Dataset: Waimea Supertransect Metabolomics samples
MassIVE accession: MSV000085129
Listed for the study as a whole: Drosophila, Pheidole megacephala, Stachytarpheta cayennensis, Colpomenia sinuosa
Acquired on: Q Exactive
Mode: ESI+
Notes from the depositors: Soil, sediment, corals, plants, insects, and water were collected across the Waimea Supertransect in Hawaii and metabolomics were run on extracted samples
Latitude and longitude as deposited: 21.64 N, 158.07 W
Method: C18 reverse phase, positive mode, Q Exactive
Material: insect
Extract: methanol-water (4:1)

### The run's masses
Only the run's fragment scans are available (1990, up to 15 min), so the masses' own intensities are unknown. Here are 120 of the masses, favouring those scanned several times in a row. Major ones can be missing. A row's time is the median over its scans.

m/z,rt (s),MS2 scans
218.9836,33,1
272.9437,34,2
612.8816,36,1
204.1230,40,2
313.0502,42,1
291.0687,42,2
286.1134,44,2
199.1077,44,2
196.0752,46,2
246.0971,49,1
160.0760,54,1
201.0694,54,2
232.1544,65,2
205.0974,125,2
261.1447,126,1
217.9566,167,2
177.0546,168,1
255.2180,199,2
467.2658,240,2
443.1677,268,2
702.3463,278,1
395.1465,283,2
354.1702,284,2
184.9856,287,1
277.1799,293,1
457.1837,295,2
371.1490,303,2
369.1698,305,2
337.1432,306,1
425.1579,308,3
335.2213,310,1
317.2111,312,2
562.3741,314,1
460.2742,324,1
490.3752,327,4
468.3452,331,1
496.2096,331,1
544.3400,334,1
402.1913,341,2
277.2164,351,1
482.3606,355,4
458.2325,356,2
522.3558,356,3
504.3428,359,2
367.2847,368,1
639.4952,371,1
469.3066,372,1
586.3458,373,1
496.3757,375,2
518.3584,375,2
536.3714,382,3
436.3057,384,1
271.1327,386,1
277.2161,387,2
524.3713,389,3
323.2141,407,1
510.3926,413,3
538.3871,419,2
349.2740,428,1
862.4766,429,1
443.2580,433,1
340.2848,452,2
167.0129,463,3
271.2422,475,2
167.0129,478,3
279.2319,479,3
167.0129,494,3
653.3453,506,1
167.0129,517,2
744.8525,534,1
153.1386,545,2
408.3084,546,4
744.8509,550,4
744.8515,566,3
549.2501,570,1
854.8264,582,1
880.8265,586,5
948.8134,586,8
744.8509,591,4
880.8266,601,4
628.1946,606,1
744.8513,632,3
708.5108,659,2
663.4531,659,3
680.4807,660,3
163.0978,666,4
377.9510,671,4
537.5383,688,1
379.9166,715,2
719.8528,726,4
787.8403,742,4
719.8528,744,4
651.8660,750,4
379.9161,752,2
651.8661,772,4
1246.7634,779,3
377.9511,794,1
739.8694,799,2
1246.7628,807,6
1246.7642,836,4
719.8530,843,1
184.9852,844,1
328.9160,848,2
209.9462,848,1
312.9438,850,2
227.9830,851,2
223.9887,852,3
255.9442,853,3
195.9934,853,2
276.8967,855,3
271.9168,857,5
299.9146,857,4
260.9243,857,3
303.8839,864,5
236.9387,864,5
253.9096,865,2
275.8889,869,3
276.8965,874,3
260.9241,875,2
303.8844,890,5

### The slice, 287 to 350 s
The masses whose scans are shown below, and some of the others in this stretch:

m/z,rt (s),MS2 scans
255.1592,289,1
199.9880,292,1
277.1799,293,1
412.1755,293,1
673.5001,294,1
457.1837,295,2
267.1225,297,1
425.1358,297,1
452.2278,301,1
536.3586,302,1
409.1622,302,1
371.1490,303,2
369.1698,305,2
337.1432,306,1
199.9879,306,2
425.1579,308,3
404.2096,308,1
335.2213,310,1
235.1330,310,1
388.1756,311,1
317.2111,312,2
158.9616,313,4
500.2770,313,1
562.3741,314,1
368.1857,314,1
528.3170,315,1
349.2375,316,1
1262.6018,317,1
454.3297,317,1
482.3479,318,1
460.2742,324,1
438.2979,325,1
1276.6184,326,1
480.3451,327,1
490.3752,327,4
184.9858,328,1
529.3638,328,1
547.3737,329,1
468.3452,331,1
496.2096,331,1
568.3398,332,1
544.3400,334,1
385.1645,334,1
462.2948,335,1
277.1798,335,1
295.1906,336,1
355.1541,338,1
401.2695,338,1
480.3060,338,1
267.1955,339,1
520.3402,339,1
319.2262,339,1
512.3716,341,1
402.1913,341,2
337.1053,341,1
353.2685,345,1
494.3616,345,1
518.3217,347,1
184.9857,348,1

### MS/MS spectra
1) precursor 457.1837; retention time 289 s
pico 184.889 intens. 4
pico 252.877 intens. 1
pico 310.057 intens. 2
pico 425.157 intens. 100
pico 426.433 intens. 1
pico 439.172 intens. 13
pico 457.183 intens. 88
Ion formula probably C23H30NaO8+. (p = 0.72).
Possible structures for C23H30O8 [M+Na]+ (probability):
  Isomandapamate, C=C(C)C1CC2(OC)OC3(C=C2C(=O)OC)C1C=C(C(=O)OC)C1C(O)CC(C)(O)C13: 14%
  other: 86%
Fragment ions:
  425.157 = C22H26NaO7+ (CH4O lost)
  439.172 = C23H28NaO7+ (H2O lost)
  457.183 = C23H30NaO8+ precursor

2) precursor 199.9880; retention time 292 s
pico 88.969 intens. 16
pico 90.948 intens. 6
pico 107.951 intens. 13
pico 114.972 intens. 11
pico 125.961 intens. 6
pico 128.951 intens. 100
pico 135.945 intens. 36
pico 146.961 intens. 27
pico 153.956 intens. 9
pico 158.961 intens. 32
Reads as inorganic or metal-containing ion. (p = 0.80)

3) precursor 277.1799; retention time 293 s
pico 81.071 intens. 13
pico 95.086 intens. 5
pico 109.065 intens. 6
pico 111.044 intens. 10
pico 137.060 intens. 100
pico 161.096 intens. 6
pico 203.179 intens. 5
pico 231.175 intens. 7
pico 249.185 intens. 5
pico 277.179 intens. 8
The ion is C17H25O3+. (p = 1.00).
Fragment ions:
  81.071 = C6H9+
  95.086 = C7H11+
  109.065 = C7H9O+
  111.044 = C6H7O2+
  137.060 = C8H9O2+
  161.096 = C11H13O+
  203.179 = C15H23+ (C2H2O3 lost)
  231.175 = C16H23O+ (CH2O2 lost)
  249.185 = C16H25O2+ (CO lost)
  277.179 = C17H25O3+ precursor

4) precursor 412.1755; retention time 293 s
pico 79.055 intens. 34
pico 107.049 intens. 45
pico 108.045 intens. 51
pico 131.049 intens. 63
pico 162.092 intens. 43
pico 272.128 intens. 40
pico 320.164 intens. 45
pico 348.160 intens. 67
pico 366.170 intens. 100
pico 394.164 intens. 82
The ion is C23H26NO6+. (p = 0.96).
Fragment ions:
  79.055 = C6H7+
  107.049 = C7H7O+
  108.045 = C6H6NO+
  131.049 = C9H7O+
  162.092 = C10H12NO+
  320.164 = C21H22NO2+ (C2H4O4 lost)
  348.160 = C22H22NO3+ (CH2O2 + H2O lost)
  366.170 = C22H24NO4+ (CH2O2 lost)
  394.164 = C23H24NO5+ (H2O lost)

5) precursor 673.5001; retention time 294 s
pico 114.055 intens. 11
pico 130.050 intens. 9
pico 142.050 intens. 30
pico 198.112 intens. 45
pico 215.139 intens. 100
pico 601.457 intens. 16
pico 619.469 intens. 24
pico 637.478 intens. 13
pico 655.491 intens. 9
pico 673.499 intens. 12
Mass differences fit 3 H2O to 619.469.

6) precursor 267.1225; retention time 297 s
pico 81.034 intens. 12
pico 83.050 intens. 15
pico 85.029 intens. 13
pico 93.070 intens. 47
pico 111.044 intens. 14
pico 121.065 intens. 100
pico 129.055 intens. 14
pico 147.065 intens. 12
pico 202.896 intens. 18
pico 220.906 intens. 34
The ion is C14H19O5+. (p = 0.99).
Fragment ions:
  81.034 = C5H5O+
  83.050 = C5H7O+
  85.029 = C4H5O2+
  93.070 = C7H9+
  111.044 = C6H7O2+
  121.065 = C8H9O+
  129.055 = C6H9O3+
  147.065 = C6H11O4+

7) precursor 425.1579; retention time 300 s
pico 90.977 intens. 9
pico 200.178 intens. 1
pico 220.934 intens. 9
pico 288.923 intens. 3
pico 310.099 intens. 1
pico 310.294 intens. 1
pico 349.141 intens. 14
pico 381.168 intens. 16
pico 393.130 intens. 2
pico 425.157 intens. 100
Ion formula probably C22H26NaO7+. Another ion of the same compound would help confirm this. (p = 0.58).
Fragment ions:
  349.141 = C20H22NaO4+ (C2H4O3 lost)
  381.168 = C21H26NaO5+ (CO2 lost)
  425.157 = C22H26NaO7+ precursor

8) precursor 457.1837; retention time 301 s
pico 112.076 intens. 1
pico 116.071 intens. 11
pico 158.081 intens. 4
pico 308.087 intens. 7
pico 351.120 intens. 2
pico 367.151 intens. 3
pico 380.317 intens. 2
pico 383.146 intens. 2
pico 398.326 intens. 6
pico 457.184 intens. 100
Ion formula probably C23H30NaO8+. A better scan would help confirm this.

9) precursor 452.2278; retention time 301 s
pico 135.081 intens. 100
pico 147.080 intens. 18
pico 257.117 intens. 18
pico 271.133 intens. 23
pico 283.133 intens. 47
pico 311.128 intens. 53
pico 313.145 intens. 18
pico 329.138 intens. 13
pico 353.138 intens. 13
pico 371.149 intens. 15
Ion formula probably C23H34NO8+. (p = 0.52).
Fragment ions:
  135.081 = C9H11O+
  147.080 = C10H11O+
  257.117 = C16H17O3+
  271.133 = C17H19O3+
  353.138 = C21H21O5+
  371.149 = C21H23O6+

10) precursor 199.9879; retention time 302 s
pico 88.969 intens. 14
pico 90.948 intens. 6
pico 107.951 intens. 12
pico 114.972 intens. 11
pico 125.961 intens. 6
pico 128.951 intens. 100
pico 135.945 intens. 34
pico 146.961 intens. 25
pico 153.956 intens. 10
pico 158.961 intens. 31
Reads as inorganic or metal-containing ion. (p = 0.80)

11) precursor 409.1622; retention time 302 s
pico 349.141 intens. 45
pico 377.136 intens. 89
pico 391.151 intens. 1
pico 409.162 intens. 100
C22H26NaO6+; most likely C22H26O6 as [M+Na]+. No structure assigned. Another ion of the same compound would help confirm this. (p = 0.80).
Fragment ions:
  349.141 = C20H22NaO4+ (C2H4O2 lost)
  377.136 = C21H22NaO5+ (CH4O lost)
  409.162 = C22H26NaO6+ precursor

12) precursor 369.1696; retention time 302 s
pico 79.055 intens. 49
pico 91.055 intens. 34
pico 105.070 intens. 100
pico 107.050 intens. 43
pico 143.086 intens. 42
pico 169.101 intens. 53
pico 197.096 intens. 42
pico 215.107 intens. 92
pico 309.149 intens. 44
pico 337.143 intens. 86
Ion formula probably C22H25O5+. (p = 0.82).
Fragment ions:
  79.055 = C6H7+
  91.055 = C7H7+
  105.070 = C8H9+
  107.050 = C7H7O+
  143.086 = C11H11+
  169.101 = C13H13+
  197.096 = C14H13O+
  215.107 = C14H15O2+
  309.149 = C20H21O3+ (C2H4O2 lost)
  337.143 = C21H21O4+ (CH4O lost)

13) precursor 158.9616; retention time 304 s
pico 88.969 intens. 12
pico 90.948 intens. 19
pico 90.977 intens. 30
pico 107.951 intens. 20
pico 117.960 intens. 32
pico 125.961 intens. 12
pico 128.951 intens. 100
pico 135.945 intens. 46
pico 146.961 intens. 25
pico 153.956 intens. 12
Reads as salt cluster ion. (p = 0.80)

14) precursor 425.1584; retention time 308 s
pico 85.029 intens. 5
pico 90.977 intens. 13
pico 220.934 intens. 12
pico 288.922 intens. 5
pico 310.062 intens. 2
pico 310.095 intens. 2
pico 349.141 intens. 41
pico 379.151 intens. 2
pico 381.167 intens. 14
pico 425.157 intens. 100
Ion formula probably C22H26NaO7+. A better scan would help confirm this. (p = 0.72).
Fragment ions:
  85.029 = C4H5O2+
  349.141 = C20H22NaO4+ (C2H4O3 lost)
  379.151 = C21H24NaO5+ (CH2O2 lost)
  381.167 = C21H26NaO5+ (CO2 lost)
  425.157 = C22H26NaO7+ precursor

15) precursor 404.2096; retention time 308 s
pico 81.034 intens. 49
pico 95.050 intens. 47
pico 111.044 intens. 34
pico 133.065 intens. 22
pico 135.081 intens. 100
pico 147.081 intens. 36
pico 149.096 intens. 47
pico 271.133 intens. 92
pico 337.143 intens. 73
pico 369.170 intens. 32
Not annotated.

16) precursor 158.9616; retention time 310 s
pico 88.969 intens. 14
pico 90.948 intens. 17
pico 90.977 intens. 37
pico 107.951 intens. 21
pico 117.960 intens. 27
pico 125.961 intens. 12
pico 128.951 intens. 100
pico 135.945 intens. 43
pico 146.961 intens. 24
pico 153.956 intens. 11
Reads as salt cluster ion. (p = 0.80)

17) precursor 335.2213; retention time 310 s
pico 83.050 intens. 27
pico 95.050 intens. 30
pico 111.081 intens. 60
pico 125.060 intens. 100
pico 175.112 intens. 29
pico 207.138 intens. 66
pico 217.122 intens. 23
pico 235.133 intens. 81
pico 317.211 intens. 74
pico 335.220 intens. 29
The ion is C20H31O4+. (p = 1.00).
Fragment ions:
  83.050 = C5H7O+
  95.050 = C6H7O+
  111.081 = C7H11O+
  125.060 = C7H9O2+
  175.112 = C12H15O+
  207.138 = C13H19O2+
  217.122 = C14H17O2+
  235.133 = C14H19O3+
  317.211 = C20H29O3+ (H2O lost)
  335.220 = C20H31O4+ precursor

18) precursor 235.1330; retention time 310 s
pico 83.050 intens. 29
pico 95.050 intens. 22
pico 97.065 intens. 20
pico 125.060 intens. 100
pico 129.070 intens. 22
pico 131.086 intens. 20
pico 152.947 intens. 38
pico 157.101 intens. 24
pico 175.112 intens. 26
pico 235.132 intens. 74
The ion is C14H19O3+. (p = 1.00).
Fragment ions:
  83.050 = C5H7O+
  95.050 = C6H7O+
  97.065 = C6H9O+
  125.060 = C7H9O2+
  129.070 = C10H9+
  131.086 = C10H11+
  157.101 = C12H13+ (C2H6O3 lost)
  175.112 = C12H15O+ (C2H4O2 lost)
  235.132 = C14H19O3+ precursor

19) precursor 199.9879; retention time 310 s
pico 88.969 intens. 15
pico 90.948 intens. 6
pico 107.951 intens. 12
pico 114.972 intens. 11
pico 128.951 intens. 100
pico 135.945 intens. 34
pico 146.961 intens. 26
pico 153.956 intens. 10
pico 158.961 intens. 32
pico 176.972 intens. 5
Reads as inorganic or metal-containing ion. (p = 0.80)

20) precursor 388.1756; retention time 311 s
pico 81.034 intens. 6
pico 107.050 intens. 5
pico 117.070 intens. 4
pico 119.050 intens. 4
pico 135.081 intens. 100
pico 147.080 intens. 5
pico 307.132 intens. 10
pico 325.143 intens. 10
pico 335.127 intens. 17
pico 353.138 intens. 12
Ion formula probably C21H26NO6+. (p = 0.80).
Fragment ions:
  81.034 = C5H5O+
  107.050 = C7H7O+
  119.050 = C8H7O+
  135.081 = C9H11O+
  147.080 = C10H11O+
  325.143 = C20H21O4+ (CH5NO2 lost)
  335.127 = C21H19O4+ (2 H2O + NH3 lost)
  353.138 = C21H21O5+ (H2O + NH3 lost)

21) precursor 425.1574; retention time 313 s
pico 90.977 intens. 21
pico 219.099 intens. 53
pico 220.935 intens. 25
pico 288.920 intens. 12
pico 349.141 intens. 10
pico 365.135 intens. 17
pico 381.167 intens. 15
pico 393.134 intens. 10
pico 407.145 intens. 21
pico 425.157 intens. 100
Ion formula probably C22H26NaO7+.

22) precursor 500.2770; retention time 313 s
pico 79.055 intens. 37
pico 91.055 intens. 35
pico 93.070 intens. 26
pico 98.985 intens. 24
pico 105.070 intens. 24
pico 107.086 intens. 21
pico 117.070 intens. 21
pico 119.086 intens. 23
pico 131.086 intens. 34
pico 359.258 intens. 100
Lipid: LPE 20:5 (C25H42NO7P, [M+H]+). Double-bond position and branching are not determined.
Fragment ions:
  79.055 = C6H7+
  91.055 = C7H7+
  93.070 = C7H9+
  98.985 = H4O4P+
  105.070 = C8H9+
  107.086 = C8H11+
  117.070 = C9H9+
  119.086 = C9H11+
  131.086 = C10H11+
  359.258 = C23H35O3+

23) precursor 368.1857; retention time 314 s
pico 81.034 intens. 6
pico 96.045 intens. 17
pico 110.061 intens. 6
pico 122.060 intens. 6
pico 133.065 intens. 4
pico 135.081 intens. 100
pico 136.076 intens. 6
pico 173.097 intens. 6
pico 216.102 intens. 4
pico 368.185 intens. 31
The ion is C22H26NO4+. (p = 0.98).
Fragment ions:
  81.034 = C5H5O+
  96.045 = C5H6NO+
  110.061 = C6H8NO+
  122.060 = C7H8NO+
  133.065 = C9H9O+
  135.081 = C9H11O+
  136.076 = C8H10NO+
  173.097 = C12H13O+
  216.102 = C13H14NO2+
  368.185 = C22H26NO4+ precursor

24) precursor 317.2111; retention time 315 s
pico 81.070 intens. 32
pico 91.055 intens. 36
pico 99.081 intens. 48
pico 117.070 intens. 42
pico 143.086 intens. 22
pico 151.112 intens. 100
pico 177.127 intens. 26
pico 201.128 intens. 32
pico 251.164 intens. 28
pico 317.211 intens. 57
The ion is C20H29O3+. (p = 1.00).
Fragment ions:
  81.070 = C6H9+
  91.055 = C7H7+
  99.081 = C6H11O+
  117.070 = C9H9+
  143.086 = C11H11+
  151.112 = C10H15O+
  177.127 = C12H17O+
  201.128 = C14H17O+
  251.164 = C15H23O3+ (C5H6 lost)
  317.211 = C20H29O3+ precursor

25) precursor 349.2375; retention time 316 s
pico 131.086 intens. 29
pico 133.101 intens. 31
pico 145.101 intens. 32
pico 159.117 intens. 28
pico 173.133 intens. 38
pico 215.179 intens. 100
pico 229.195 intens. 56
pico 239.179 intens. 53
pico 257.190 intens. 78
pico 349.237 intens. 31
The ion is C21H33O4+. (p = 1.00).
Fragment ions:
  131.086 = C10H11+
  133.101 = C10H13+
  145.101 = C11H13+
  159.117 = C12H15+
  173.133 = C13H17+
  215.179 = C16H23+
  229.195 = C17H25+
  239.179 = C18H23+
  257.190 = C18H25O+ (C3H8O3 lost)
  349.237 = C21H33O4+ precursor

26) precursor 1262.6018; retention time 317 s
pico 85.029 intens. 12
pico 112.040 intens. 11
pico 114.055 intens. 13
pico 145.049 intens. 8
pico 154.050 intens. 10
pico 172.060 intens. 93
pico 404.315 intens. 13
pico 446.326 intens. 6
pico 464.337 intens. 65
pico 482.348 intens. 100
No confident match or formula.

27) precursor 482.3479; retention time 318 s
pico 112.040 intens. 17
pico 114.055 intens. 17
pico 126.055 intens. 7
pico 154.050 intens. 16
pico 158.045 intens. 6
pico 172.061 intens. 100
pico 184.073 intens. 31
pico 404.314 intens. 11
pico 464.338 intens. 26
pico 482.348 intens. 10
Mass differences fit H2O to 464.338.

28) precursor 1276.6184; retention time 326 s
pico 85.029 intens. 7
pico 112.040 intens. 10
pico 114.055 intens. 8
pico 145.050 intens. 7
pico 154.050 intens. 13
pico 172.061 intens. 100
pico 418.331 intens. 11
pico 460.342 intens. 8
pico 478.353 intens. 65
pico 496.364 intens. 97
Unassigned.

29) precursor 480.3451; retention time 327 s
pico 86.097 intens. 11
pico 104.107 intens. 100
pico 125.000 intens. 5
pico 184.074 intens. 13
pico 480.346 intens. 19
The ion is C24H51NO6P+. (p = 1.00).
Fragment ions:
  86.097 = C5H12N+
  104.107 = C5H14NO+
  125.000 = C2H6O4P+
  184.074 = C5H15NO4P+
  480.346 = C24H51NO6P+ precursor

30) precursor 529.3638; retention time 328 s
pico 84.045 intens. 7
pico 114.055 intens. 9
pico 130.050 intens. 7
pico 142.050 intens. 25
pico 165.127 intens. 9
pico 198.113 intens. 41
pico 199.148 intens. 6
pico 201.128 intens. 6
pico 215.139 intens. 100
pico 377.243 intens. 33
Ion formula probably C31H49N2O5+. (p = 0.73).
Fragment ions:
  84.045 = C4H6NO+
  114.055 = C5H8NO2+
  130.050 = C5H8NO3+
  142.050 = C6H8NO3+
  165.127 = C11H17O+
  198.113 = C10H16NO3+
  199.148 = C15H19+
  201.128 = C14H17O+
  215.139 = C10H19N2O3+
  377.243 = C21H33N2O4+

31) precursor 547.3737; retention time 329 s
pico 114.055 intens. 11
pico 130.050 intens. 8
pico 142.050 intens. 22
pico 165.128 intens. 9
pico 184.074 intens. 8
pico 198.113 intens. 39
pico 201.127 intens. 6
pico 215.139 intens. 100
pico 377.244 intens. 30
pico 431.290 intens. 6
Ion formula probably C31H51N2O6+. Another ion of the same compound would help confirm this. (p = 0.69).
Fragment ions:
  114.055 = C5H8NO2+
  130.050 = C5H8NO3+
  142.050 = C6H8NO3+
  165.128 = C11H17O+
  198.113 = C10H16NO3+
  201.127 = C14H17O+
  215.139 = C10H19N2O3+
  377.244 = C21H33N2O4+

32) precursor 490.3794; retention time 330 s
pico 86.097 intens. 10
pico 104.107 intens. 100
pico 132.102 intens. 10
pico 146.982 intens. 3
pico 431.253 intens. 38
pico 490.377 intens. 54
No annotation.

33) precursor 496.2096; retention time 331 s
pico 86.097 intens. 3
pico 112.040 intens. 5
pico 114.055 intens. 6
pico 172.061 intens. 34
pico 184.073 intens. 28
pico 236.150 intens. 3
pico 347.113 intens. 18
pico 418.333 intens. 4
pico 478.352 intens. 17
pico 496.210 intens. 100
Tentative formulas, best first: C24H35NO8P+, score 0.25.

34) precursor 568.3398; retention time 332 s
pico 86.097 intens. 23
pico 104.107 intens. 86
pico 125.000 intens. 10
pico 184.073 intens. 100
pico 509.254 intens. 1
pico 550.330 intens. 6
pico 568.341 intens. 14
[M+H]+ of LPC 22:6, C30H50NO7P (rule-based lipid annotation). Double-bond position and branching are not determined.
Fragment ions:
  86.097 = C5H12N+
  104.107 = C5H14NO+
  125.000 = C2H6O4P+
  184.073 = C5H15NO4P+
  550.330 = C30H49NO6P+ (H2O lost)
  568.341 = C30H51NO7P+ precursor

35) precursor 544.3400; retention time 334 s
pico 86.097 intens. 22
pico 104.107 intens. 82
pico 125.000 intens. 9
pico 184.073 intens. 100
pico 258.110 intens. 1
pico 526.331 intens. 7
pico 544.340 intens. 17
Level 3: LPC 20:4 | C28H50NO7P | [M+H]+.
Fragment ions:
  86.097 = C5H12N+
  104.107 = C5H14NO+
  125.000 = C2H6O4P+
  184.073 = C5H15NO4P+
  526.331 = C28H49NO6P+ (H2O lost)
  544.340 = C28H51NO7P+ precursor

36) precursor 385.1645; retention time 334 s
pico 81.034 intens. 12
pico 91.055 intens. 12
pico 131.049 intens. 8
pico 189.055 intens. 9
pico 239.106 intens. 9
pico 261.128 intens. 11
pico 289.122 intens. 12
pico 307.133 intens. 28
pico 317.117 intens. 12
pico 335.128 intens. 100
Ion formula probably C22H25O6+. (p = 0.54).
Possible structures for C22H24O6 [M+H]+ (probability):
  COC1CC(O)(C(=O)c2ccccc2C)C(C(O)C(=O)c2ccccc2C)O1: 15%
  other: 85%
Fragment ions:
  81.034 = C5H5O+
  91.055 = C7H7+
  131.049 = C9H7O+
  189.055 = C11H9O3+
  239.106 = C16H15O2+
  261.128 = C19H17O+
  289.122 = C20H17O2+
  307.133 = C20H19O3+ (C2H6O3 lost)
  335.128 = C21H19O4+

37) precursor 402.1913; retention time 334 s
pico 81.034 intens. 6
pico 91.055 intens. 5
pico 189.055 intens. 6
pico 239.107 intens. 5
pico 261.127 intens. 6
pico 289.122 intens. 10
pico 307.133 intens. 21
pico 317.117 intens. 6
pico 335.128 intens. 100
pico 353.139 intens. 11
[M+NH4]+ of C22H24O6; a weak lead is COC1CC(O)(C(=O)c2ccccc2C)C(C(O)C(=O)c2ccccc2C)O1 or something close to it. (p = 0.50).
Possible structures for C22H24O6 [M+NH4]+ (probability):
  COC1CC(O)(C(=O)c2ccccc2C)C(C(O)C(=O)c2ccccc2C)O1: 40%
  laccaridione A, CCC(C)C=C(C)C1=Cc2cc3c(c(O)c2C(OC)O1)C(=O)C(=O)C(OC)=C3: 14%
  other: 46%
Fragment ions:
  81.034 = C5H5O+
  91.055 = C7H7+
  189.055 = C11H9O3+
  239.107 = C16H15O2+
  261.127 = C19H17O+
  289.122 = C20H17O2+
  307.133 = C20H19O3+
  317.117 = C21H17O3+
  335.128 = C21H19O4+
  353.139 = C21H21O5+

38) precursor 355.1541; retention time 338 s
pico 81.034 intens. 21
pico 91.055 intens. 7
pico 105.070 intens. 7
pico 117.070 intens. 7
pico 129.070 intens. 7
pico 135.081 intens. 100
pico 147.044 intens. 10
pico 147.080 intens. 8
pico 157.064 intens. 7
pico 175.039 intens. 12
The ion is C21H23O5+. (p = 0.97).
Fragment ions:
  81.034 = C5H5O+
  91.055 = C7H7+
  105.070 = C8H9+
  117.070 = C9H9+
  129.070 = C10H9+
  135.081 = C9H11O+
  147.044 = C9H7O2+
  147.080 = C10H11O+
  157.064 = C11H9O+
  175.039 = C10H7O3+

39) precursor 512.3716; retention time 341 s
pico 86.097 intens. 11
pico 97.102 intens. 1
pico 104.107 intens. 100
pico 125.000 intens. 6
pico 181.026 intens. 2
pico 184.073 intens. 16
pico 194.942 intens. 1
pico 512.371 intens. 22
The ion is C25H55NO7P+. (p = 0.99).
Fragment ions:
  86.097 = C5H12N+
  104.107 = C5H14NO+
  125.000 = C2H6O4P+
  184.073 = C5H15NO4P+
  512.371 = C25H55NO7P+ precursor

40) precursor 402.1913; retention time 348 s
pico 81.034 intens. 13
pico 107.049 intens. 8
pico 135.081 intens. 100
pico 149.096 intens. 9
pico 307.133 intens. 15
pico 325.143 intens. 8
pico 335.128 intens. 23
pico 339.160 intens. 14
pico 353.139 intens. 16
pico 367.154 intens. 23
Ion formula probably C22H28NO6+. (p = 0.78).
Fragment ions:
  81.034 = C5H5O+
  107.049 = C7H7O+
  135.081 = C9H11O+
  149.096 = C10H13O+
  307.133 = C20H19O3+
  325.143 = C20H21O4+ (C2H7NO2 lost)
  335.128 = C21H19O4+
  339.160 = C21H23O4+ (CH5NO2 lost)
  353.139 = C21H21O5+
  367.154 = C22H23O5+ (H2O + NH3 lost)

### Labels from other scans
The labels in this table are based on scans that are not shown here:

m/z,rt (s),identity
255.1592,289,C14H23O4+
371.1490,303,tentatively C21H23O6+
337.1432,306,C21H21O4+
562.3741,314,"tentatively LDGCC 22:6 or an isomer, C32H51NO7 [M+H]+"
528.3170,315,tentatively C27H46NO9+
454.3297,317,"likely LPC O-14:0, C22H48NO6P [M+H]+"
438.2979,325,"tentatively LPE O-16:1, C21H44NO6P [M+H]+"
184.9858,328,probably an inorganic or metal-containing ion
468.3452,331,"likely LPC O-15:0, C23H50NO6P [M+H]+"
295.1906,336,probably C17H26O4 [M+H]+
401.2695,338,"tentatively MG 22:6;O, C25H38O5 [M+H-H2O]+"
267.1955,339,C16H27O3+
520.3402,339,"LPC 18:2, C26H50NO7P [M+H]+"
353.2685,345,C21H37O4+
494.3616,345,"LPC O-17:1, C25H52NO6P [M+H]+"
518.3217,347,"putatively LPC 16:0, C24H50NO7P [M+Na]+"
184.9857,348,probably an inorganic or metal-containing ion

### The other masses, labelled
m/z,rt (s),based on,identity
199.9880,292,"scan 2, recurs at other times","probably an inorganic or metal-containing ion (perhaps background, or a peak's tail)"
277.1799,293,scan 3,C17H25O3+
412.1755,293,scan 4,C23H26NO6+
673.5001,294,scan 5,no label
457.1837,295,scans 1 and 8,tentatively C23H30NaO8+
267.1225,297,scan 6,C14H19O5+
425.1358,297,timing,probably [M+K]+ of the molecule that gives 409.1622 (C22H26O6)
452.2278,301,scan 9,tentatively C23H34NO8+
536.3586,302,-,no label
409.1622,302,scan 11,probably C22H26O6 [M+Na]+
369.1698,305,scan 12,tentatively C22H25O5+
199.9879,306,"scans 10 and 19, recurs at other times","probably an inorganic or metal-containing ion (perhaps background, or a peak's tail)"
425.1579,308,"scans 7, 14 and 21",tentatively C22H26NaO7+
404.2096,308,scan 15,no label
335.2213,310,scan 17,C20H31O4+
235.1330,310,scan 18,C14H19O3+
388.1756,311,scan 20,tentatively C21H26NO6+
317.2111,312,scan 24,C20H29O3+
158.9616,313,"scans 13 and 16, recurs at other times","probably a salt cluster ion (perhaps background, or a peak's tail)"
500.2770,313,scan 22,"LPE 20:5, C25H42NO7P [M+H]+"
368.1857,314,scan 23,C22H26NO4+
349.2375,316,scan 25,C21H33O4+
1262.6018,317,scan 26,no label
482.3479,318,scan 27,no label
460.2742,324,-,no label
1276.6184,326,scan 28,no label
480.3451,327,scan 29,C24H51NO6P+
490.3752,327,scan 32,no label
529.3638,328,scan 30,tentatively C31H49N2O5+
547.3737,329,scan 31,tentatively C31H51N2O6+
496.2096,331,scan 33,no label
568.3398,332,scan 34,"LPC 22:6, C30H50NO7P [M+H]+"
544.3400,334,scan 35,"LPC 20:4, C28H50NO7P [M+H]+"
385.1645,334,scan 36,tentatively C22H25O6+
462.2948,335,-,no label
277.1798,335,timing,probably [M+H-H2O]+ of the molecule that gives 295.1906 (C17H26O4)
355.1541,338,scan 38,C21H23O5+
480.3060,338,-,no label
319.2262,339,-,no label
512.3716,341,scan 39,C25H55NO7P+
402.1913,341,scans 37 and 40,"tentatively COC1CC(O)(C(=O)c2ccccc2C)C(C(O)C(=O)c2ccccc2C)O1 or an isomer, C22H24O6 [M+NH4]+"
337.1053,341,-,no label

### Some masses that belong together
- At 302 s, 2 masses probably come from one molecule, C22H26O6: 409.1622 [M+Na]+ and 425.1358 [M+K]+.
- At 336 s, 2 masses probably come from one molecule, C17H26O4: 295.1906 [M+H]+ and 277.1798 [M+H-H2O]+.